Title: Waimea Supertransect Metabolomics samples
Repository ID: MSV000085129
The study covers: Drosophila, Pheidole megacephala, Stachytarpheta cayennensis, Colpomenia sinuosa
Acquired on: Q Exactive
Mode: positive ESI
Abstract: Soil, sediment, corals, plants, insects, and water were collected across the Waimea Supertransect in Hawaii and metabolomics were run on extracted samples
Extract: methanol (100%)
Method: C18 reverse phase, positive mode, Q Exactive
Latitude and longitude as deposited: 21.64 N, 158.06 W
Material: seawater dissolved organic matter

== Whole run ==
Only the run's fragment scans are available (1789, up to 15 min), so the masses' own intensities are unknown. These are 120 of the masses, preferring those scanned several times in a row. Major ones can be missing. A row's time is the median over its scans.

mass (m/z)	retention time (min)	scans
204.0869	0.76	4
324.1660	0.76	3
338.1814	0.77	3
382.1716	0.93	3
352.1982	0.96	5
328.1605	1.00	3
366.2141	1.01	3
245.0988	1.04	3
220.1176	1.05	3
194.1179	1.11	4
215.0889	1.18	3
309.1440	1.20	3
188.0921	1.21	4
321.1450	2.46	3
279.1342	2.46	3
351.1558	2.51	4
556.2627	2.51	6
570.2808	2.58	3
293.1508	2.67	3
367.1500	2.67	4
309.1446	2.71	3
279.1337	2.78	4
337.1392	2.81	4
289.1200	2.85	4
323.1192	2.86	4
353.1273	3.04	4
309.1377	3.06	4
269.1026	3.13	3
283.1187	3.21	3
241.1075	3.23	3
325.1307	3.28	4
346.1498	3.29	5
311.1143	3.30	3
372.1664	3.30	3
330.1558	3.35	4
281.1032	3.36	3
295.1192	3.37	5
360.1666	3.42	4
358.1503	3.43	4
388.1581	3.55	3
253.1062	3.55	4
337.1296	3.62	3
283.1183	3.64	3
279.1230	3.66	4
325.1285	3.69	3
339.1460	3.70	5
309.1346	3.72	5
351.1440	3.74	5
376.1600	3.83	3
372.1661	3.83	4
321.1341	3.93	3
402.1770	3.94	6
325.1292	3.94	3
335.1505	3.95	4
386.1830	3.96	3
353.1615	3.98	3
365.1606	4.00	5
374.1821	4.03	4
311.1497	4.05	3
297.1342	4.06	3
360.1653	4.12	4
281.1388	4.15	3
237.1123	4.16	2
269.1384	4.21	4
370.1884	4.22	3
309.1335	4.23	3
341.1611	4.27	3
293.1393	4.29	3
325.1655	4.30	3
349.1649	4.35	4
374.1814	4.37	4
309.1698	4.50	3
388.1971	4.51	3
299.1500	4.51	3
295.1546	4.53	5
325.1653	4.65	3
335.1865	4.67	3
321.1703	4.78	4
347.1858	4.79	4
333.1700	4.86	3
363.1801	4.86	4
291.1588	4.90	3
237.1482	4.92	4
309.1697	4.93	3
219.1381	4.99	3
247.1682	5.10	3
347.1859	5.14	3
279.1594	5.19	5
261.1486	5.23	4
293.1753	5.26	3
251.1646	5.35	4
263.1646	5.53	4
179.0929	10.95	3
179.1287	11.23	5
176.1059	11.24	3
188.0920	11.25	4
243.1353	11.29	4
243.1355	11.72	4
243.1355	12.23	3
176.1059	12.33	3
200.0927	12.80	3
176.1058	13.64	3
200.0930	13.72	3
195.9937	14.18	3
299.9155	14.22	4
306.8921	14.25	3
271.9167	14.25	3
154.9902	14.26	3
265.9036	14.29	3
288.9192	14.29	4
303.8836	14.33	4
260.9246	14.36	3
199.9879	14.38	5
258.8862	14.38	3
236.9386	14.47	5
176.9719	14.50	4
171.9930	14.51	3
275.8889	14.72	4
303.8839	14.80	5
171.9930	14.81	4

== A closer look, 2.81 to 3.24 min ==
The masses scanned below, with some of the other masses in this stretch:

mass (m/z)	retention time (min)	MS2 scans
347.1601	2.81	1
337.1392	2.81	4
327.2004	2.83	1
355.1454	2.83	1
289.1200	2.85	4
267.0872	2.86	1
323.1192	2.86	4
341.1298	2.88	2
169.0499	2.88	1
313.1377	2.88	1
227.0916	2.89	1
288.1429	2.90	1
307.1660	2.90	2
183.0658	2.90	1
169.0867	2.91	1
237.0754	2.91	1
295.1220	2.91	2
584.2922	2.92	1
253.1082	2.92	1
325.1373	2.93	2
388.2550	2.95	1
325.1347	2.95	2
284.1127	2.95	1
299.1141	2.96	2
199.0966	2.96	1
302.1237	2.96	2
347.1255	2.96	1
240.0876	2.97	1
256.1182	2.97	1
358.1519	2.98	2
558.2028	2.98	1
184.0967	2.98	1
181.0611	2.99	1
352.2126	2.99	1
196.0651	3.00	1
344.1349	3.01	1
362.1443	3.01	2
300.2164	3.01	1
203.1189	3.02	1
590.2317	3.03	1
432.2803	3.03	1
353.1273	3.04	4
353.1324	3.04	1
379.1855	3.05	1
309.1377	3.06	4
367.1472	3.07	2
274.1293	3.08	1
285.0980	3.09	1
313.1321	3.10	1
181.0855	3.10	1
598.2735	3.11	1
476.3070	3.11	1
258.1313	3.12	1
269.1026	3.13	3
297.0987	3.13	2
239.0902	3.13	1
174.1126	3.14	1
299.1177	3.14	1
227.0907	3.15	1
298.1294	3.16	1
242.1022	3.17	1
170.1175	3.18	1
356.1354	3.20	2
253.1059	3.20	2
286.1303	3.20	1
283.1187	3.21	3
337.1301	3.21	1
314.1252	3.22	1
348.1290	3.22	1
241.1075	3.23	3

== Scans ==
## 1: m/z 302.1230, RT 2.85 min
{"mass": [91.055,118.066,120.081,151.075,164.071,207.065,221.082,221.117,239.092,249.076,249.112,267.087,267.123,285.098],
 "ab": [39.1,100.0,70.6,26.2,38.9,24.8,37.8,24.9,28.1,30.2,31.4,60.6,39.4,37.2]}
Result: Tentative composition C13H20NO7+.
Fragment ions:
91.055 C7H7+
118.066 C8H8N+
120.081 C8H10N+
151.075 C9H11O2+
164.071 C9H10NO2+
207.065 C11H11O4+
221.082 C12H13O4+
239.092 C12H15O5+
249.076 C13H13O5+
267.087 C13H15O6+
285.098 C13H17O7+

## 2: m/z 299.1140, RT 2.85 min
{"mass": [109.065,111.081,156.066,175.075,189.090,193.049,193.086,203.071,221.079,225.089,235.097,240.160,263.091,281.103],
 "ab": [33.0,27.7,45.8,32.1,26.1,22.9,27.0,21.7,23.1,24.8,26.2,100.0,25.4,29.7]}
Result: Mass differences fit H2O to 281.103. No confident formula. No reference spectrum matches.

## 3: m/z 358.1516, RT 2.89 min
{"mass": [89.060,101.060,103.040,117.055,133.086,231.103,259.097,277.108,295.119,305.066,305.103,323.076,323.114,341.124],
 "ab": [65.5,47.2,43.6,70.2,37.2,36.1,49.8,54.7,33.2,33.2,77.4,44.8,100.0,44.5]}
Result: The ion is C16H24NO8+.
Fragment ions:
89.060 C4H9O2+
101.060 C5H9O2+
103.040 C4H7O3+
117.055 C5H9O3+
133.086 C6H13O3+
231.103 C14H15O3+
259.097 C15H15O4+
277.108 C15H17O5+
295.119 C15H19O6+
305.103 C16H17O6+
323.114 C16H19O7+
341.124 C16H21O8+

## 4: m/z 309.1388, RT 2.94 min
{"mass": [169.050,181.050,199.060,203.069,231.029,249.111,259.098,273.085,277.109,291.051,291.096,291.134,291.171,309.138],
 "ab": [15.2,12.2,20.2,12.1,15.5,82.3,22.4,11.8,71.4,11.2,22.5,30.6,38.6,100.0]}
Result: No confident formula. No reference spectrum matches.

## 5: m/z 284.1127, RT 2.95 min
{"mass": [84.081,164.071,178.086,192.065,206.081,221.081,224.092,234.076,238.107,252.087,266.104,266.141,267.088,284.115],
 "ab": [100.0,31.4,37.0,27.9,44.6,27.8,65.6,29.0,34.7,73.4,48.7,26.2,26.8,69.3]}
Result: C13H18NO6+; most likely C13H17NO6 as [M+H]+. No structure assigned.
Fragment ions:
84.081 C5H10N+
164.071 C9H10NO2+
192.065 C10H10NO3+
206.081 C11H12NO3+
221.081 C12H13O4+
224.092 C11H14NO4+
234.076 C12H12NO4+
238.107 C12H16NO4+
252.087 C12H14NO5+
266.104 C13H16NO5+
267.088 C13H15O6+
284.115 C13H18NO6+ precursor

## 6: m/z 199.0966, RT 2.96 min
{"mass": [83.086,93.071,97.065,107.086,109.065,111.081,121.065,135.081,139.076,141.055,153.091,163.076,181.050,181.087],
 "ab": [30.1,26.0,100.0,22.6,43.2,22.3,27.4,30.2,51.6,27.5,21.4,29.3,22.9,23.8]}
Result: C10H15O4+; most likely C10H14O4 as [M+H]+. No structure assigned.
Fragment ions:
83.086 C6H11+
93.071 C7H9+
97.065 C6H9O+
107.086 C8H11+
109.065 C7H9O+
111.081 C7H11O+
121.065 C8H9O+
135.081 C9H11O+
139.076 C8H11O2+
141.055 C7H9O3+
153.091 C9H13O2+
163.076 C10H11O2+
181.087 C10H13O3+

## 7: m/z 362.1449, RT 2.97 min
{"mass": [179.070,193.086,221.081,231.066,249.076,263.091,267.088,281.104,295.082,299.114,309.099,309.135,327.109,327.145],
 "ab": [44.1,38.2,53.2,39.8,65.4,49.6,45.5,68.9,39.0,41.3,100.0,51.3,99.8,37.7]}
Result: C15H24NO9+; most likely C15H20O9 as [M+NH4]+. No structure assigned.
Fragment ions:
179.070 C10H11O3+
193.086 C11H13O3+
221.081 C12H13O4+
231.066 C13H11O4+
249.076 C13H13O5+
263.091 C14H15O5+
267.088 C13H15O6+
281.104 C14H17O6+
295.082 C14H15O7+
299.114 C14H19O7+
309.099 C15H17O7+
327.109 C15H19O8+

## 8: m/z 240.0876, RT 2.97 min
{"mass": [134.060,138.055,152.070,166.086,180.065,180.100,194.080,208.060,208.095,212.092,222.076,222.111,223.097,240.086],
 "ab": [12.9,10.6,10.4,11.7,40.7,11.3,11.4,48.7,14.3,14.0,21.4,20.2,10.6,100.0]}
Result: The ion is C11H14NO5+.
Fragment ions:
134.060 C8H8NO+
138.055 C7H8NO2+
166.086 C9H12NO2+
180.065 C9H10NO3+
208.060 C10H10NO4+
212.092 C10H14NO4+
222.076 C11H12NO4+
240.086 C11H14NO5+ precursor

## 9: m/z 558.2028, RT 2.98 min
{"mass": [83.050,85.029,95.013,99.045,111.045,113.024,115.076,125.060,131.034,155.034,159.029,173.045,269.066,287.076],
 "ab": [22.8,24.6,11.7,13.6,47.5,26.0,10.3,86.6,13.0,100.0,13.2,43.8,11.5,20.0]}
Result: C21H36NO16+; most likely C21H32O16 as [M+NH4]+. No structure assigned.
Fragment ions:
83.050 C5H7O+
85.029 C4H5O2+
95.013 C5H3O2+
99.045 C5H7O2+
111.045 C6H7O2+
113.024 C5H5O3+
115.076 C6H11O2+
125.060 C7H9O2+
131.034 C5H7O4+
155.034 C7H7O4+
159.029 C6H7O5+
173.045 C7H9O5+
269.066 C12H13O7+
287.076 C12H15O8+

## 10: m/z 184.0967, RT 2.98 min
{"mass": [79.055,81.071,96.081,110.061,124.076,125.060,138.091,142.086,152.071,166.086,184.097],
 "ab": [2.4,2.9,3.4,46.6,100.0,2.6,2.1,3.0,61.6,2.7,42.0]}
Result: C9H14NO3+; most likely C9H13NO3 as [M+H]+. No structure assigned.
Fragment ions:
110.061 C6H8NO+
124.076 C7H10NO+
152.071 C8H10NO2+
184.097 C9H14NO3+ precursor

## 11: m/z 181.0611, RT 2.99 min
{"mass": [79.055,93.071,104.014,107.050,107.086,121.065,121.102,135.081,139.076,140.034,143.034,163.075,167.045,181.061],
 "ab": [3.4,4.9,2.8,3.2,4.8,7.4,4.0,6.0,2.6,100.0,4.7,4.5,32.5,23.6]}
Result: The ion is C8H9N2O3+.
Fragment ions:
93.071 C7H9+
140.034 C6H6NO3+
167.045 C7H7N2O3+
181.061 C8H9N2O3+ precursor

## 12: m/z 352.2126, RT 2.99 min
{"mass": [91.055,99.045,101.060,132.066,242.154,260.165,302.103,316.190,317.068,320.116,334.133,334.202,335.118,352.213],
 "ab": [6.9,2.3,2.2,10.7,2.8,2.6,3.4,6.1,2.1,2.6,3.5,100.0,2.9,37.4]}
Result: C19H30NO5+; most likely C19H29NO5 as [M+H]+. No structure assigned.
Fragment ions:
91.055 C7H7+
132.066 C5H10NO3+
316.190 C19H26NO3+
334.202 C19H28NO4+
352.213 C19H30NO5+ precursor

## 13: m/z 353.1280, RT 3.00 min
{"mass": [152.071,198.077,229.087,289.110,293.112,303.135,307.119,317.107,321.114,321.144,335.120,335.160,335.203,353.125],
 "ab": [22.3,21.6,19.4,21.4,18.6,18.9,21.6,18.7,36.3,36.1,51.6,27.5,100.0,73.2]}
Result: Mass differences fit H2O to 335.120, 2 H2O to 317.107. No confident formula. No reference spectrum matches.

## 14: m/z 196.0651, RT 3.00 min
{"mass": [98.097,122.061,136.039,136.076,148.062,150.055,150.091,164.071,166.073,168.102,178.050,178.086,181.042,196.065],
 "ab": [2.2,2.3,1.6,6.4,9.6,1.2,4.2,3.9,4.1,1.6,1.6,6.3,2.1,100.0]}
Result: C7H10N5S+; most likely C7H9N5S as [M+H]+. No structure assigned.

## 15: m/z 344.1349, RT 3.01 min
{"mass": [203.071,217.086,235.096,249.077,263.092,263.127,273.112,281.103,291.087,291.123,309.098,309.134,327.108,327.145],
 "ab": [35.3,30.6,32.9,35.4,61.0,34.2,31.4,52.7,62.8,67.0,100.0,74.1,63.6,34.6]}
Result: The ion is C15H22NO8+.
Fragment ions:
203.071 C12H11O3+
217.086 C13H13O3+
235.096 C13H15O4+
249.077 C13H13O5+
263.092 C14H15O5+
281.103 C14H17O6+
291.087 C15H15O6+
309.098 C15H17O7+
327.108 C15H19O8+

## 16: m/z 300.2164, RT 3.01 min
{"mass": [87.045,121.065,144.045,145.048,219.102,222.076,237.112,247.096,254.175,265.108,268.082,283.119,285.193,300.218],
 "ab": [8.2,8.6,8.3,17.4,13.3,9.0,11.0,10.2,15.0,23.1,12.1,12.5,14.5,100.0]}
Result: The ion is C16H30NO4+. A better scan would help confirm this.

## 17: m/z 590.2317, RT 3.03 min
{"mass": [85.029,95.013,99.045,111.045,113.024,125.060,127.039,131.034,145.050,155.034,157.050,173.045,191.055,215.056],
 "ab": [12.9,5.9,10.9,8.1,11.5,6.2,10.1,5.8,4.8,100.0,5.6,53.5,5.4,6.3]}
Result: Low-mass fragments fit 113.024 C5H5O3+, 95.013 C5H3O2+, 85.029 C4H5O2+. No confident formula. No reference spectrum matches.

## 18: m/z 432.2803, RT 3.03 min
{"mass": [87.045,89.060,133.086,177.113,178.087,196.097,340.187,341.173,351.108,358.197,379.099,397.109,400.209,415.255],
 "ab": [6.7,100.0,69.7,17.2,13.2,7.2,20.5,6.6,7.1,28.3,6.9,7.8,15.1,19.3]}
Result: Tentative composition C18H42NO10+.
Fragment ions:
87.045 C4H7O2+
89.060 C4H9O2+
133.086 C6H13O3+
177.113 C8H17O4+
178.087 C10H12NO2+
196.097 C10H14NO3+
415.255 C18H39O10+

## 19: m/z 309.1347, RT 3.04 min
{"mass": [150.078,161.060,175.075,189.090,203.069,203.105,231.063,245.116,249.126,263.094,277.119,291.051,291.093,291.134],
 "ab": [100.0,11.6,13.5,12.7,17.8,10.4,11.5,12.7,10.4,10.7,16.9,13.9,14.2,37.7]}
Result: The ion is C16H21O6+. A better scan would help confirm this.

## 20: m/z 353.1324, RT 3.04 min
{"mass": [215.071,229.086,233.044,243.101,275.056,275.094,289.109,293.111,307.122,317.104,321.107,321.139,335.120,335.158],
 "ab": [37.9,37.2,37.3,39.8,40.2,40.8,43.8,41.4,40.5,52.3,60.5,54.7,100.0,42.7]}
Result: Mass differences fit CH4O to 321.107, C2H4O2 to 293.111. Tentative formulas, best first: C20H18FN2O3+, score 0.73. If C20H18FN2O3+: assigned ions: 335.120 C20H16FN2O2+, 321.107 C19H14FN2O2+, 293.111 C18H14FN2O+, 243.101 C15H15O3+, 229.086 C14H13O3+, 215.071 C13H11O3+. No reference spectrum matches.

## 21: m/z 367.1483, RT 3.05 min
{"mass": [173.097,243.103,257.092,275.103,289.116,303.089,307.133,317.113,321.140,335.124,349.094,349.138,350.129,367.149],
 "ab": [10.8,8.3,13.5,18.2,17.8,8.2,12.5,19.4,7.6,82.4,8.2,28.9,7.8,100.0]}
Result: Tentative composition C21H20FN2O3+. A better scan would help confirm this.

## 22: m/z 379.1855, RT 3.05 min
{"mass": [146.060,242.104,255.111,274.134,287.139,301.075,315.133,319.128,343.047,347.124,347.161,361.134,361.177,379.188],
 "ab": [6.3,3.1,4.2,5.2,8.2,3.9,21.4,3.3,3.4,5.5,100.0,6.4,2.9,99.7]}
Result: C19H27N2O6+; most likely C19H26N2O6 as [M+H]+. No structure assigned.
Fragment ions:
146.060 C9H8NO+
287.139 C16H19N2O3+
315.133 C17H19N2O4+
347.161 C18H23N2O5+
379.188 C19H27N2O6+ precursor

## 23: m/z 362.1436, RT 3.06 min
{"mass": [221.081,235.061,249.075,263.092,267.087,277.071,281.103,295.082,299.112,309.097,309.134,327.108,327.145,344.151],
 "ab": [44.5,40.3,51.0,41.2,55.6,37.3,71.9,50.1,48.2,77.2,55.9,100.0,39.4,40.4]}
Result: C15H24NO9+; most likely C15H20O9 as [M+NH4]+. No structure assigned.
Fragment ions:
221.081 C12H13O4+
235.061 C12H11O5+
249.075 C13H13O5+
263.092 C14H15O5+
267.087 C13H15O6+
277.071 C14H13O6+
281.103 C14H17O6+
295.082 C14H15O7+
299.112 C14H19O7+
309.097 C15H17O7+
327.108 C15H19O8+

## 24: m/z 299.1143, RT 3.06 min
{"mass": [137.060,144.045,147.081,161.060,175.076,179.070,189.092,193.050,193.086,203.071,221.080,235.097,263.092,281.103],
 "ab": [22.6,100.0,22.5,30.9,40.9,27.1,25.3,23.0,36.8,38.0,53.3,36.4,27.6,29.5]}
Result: C14H19O7+; most likely C14H18O7 as [M+H]+. No structure assigned.
Fragment ions:
137.060 C8H9O2+
147.081 C10H11O+
161.060 C10H9O2+
175.076 C11H11O2+
189.092 C12H13O2+
193.050 C10H9O4+
193.086 C11H13O3+
203.071 C12H11O3+
235.097 C13H15O4+
263.092 C14H15O5+
281.103 C14H17O6+

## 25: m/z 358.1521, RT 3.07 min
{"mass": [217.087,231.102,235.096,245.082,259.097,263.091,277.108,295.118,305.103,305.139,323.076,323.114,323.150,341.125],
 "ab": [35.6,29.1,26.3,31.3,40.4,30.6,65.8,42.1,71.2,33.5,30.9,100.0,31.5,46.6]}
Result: Likely metal adduct ion.

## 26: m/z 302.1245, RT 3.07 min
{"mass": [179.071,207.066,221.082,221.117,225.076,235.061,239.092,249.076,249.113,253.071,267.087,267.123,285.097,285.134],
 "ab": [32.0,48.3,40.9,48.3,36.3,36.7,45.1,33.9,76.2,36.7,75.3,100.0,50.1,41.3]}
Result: Tentative composition C13H20NO7+.
Fragment ions:
179.071 C10H11O3+
207.066 C11H11O4+
221.082 C12H13O4+
225.076 C11H13O5+
235.061 C12H11O5+
239.092 C12H15O5+
249.076 C13H13O5+
253.071 C12H13O6+
267.087 C13H15O6+
285.097 C13H17O7+

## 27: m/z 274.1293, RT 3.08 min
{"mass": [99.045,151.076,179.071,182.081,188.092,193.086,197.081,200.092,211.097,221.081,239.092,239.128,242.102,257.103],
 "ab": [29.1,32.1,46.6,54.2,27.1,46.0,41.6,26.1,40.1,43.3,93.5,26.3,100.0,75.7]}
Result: The ion is C12H20NO6+.
Fragment ions:
99.045 C5H7O2+
151.076 C9H11O2+
179.071 C10H11O3+
182.081 C9H12NO3+
188.092 C8H14NO4+
193.086 C11H13O3+
197.081 C10H13O4+
200.092 C9H14NO4+
211.097 C11H15O4+
221.081 C12H13O4+
239.092 C12H15O5+
242.102 C11H16NO5+
257.103 C12H17O6+

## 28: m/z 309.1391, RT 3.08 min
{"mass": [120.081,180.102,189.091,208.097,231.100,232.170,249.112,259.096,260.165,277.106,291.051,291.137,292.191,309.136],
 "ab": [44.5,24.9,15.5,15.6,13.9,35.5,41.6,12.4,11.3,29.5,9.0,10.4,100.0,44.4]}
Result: Low-mass fragments fit 120.081 C8H10N+. Possible markers: 120.081 (phenylalanine immonium). No confident formula. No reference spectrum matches.

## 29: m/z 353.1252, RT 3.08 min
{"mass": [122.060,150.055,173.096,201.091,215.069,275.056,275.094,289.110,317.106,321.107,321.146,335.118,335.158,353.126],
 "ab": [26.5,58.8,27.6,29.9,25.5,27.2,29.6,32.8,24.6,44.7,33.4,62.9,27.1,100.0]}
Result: Likely metal adduct ion.

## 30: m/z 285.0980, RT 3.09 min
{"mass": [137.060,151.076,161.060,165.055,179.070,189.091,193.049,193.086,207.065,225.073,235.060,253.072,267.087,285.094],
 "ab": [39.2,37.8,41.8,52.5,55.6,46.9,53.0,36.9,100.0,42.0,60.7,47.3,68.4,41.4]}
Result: The ion is C13H17O7+.
Fragment ions:
137.060 C8H9O2+
151.076 C9H11O2+
161.060 C10H9O2+
165.055 C9H9O3+
179.070 C10H11O3+
189.091 C12H13O2+
193.049 C10H9O4+
193.086 C11H13O3+
207.065 C11H11O4+
235.060 C12H11O5+
253.072 C12H13O6+
267.087 C13H15O6+

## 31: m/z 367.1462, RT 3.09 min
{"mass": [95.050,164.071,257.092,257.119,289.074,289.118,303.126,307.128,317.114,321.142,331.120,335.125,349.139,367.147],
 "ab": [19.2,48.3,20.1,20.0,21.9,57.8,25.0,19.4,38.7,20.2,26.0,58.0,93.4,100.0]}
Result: Tentative composition C21H20FN2O3+. A better scan would help confirm this.
Fragment ions:
164.071 C9H10NO2+
257.092 C14H13N2O3+
257.119 C16H17O3+
289.074 C18H11NO3+•
321.142 C20H18FN2O+
331.120 C21H17NO3+•
349.139 C21H18FN2O2+
367.147 C21H20FN2O3+ precursor

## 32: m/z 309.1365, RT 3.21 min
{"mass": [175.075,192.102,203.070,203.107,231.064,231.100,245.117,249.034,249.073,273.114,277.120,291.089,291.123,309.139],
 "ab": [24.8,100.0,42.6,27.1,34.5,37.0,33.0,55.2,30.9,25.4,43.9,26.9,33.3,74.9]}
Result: No confident formula. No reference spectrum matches.

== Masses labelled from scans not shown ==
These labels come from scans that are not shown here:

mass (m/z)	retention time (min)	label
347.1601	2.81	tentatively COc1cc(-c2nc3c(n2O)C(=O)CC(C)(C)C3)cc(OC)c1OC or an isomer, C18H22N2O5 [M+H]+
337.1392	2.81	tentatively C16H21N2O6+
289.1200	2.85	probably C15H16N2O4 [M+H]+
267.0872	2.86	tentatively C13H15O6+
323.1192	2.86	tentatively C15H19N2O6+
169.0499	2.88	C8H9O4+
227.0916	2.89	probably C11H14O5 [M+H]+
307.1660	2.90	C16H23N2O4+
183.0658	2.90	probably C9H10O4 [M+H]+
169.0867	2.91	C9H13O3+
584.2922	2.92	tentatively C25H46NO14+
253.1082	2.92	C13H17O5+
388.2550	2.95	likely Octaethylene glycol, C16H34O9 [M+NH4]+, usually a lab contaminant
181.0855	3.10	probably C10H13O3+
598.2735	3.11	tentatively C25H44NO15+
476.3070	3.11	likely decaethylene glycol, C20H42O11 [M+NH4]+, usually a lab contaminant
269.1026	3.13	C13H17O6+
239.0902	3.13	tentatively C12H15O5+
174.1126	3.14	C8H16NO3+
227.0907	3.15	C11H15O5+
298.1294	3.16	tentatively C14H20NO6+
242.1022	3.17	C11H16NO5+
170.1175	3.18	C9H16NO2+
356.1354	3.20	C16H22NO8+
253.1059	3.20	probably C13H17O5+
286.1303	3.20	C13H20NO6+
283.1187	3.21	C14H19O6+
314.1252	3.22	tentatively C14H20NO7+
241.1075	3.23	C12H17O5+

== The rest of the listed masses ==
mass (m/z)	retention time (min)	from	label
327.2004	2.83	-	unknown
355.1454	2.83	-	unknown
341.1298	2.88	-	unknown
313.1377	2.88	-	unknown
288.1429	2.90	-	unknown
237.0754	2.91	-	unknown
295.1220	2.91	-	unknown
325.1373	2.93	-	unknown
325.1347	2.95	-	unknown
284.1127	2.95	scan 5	probably C13H17NO6 [M+H]+
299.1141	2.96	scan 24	probably C14H18O7 [M+H]+
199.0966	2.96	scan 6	probably C10H14O4 [M+H]+
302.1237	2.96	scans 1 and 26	tentatively C13H20NO7+
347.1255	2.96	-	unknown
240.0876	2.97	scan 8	C11H14NO5+
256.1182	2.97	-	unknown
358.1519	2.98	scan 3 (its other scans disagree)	C16H24NO8+
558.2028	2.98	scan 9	probably C21H32O16 [M+NH4]+
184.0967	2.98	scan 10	probably C9H13NO3 [M+H]+
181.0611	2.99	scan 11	C8H9N2O3+
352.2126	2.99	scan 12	probably C19H29NO5 [M+H]+
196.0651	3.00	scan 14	probably C7H9N5S [M+H]+
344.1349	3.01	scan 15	C15H22NO8+
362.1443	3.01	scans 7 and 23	probably C15H20O9 [M+NH4]+
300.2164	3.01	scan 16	probably C16H30NO4+
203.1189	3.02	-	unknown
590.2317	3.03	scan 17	unknown
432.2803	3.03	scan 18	tentatively C18H42NO10+
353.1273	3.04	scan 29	probably a metal adduct ion
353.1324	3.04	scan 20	unknown
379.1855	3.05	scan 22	probably C19H26N2O6 [M+H]+
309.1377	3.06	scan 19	probably C16H21O6+
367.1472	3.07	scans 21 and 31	tentatively C21H20FN2O3+
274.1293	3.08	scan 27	C12H20NO6+
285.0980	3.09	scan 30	C13H17O7+
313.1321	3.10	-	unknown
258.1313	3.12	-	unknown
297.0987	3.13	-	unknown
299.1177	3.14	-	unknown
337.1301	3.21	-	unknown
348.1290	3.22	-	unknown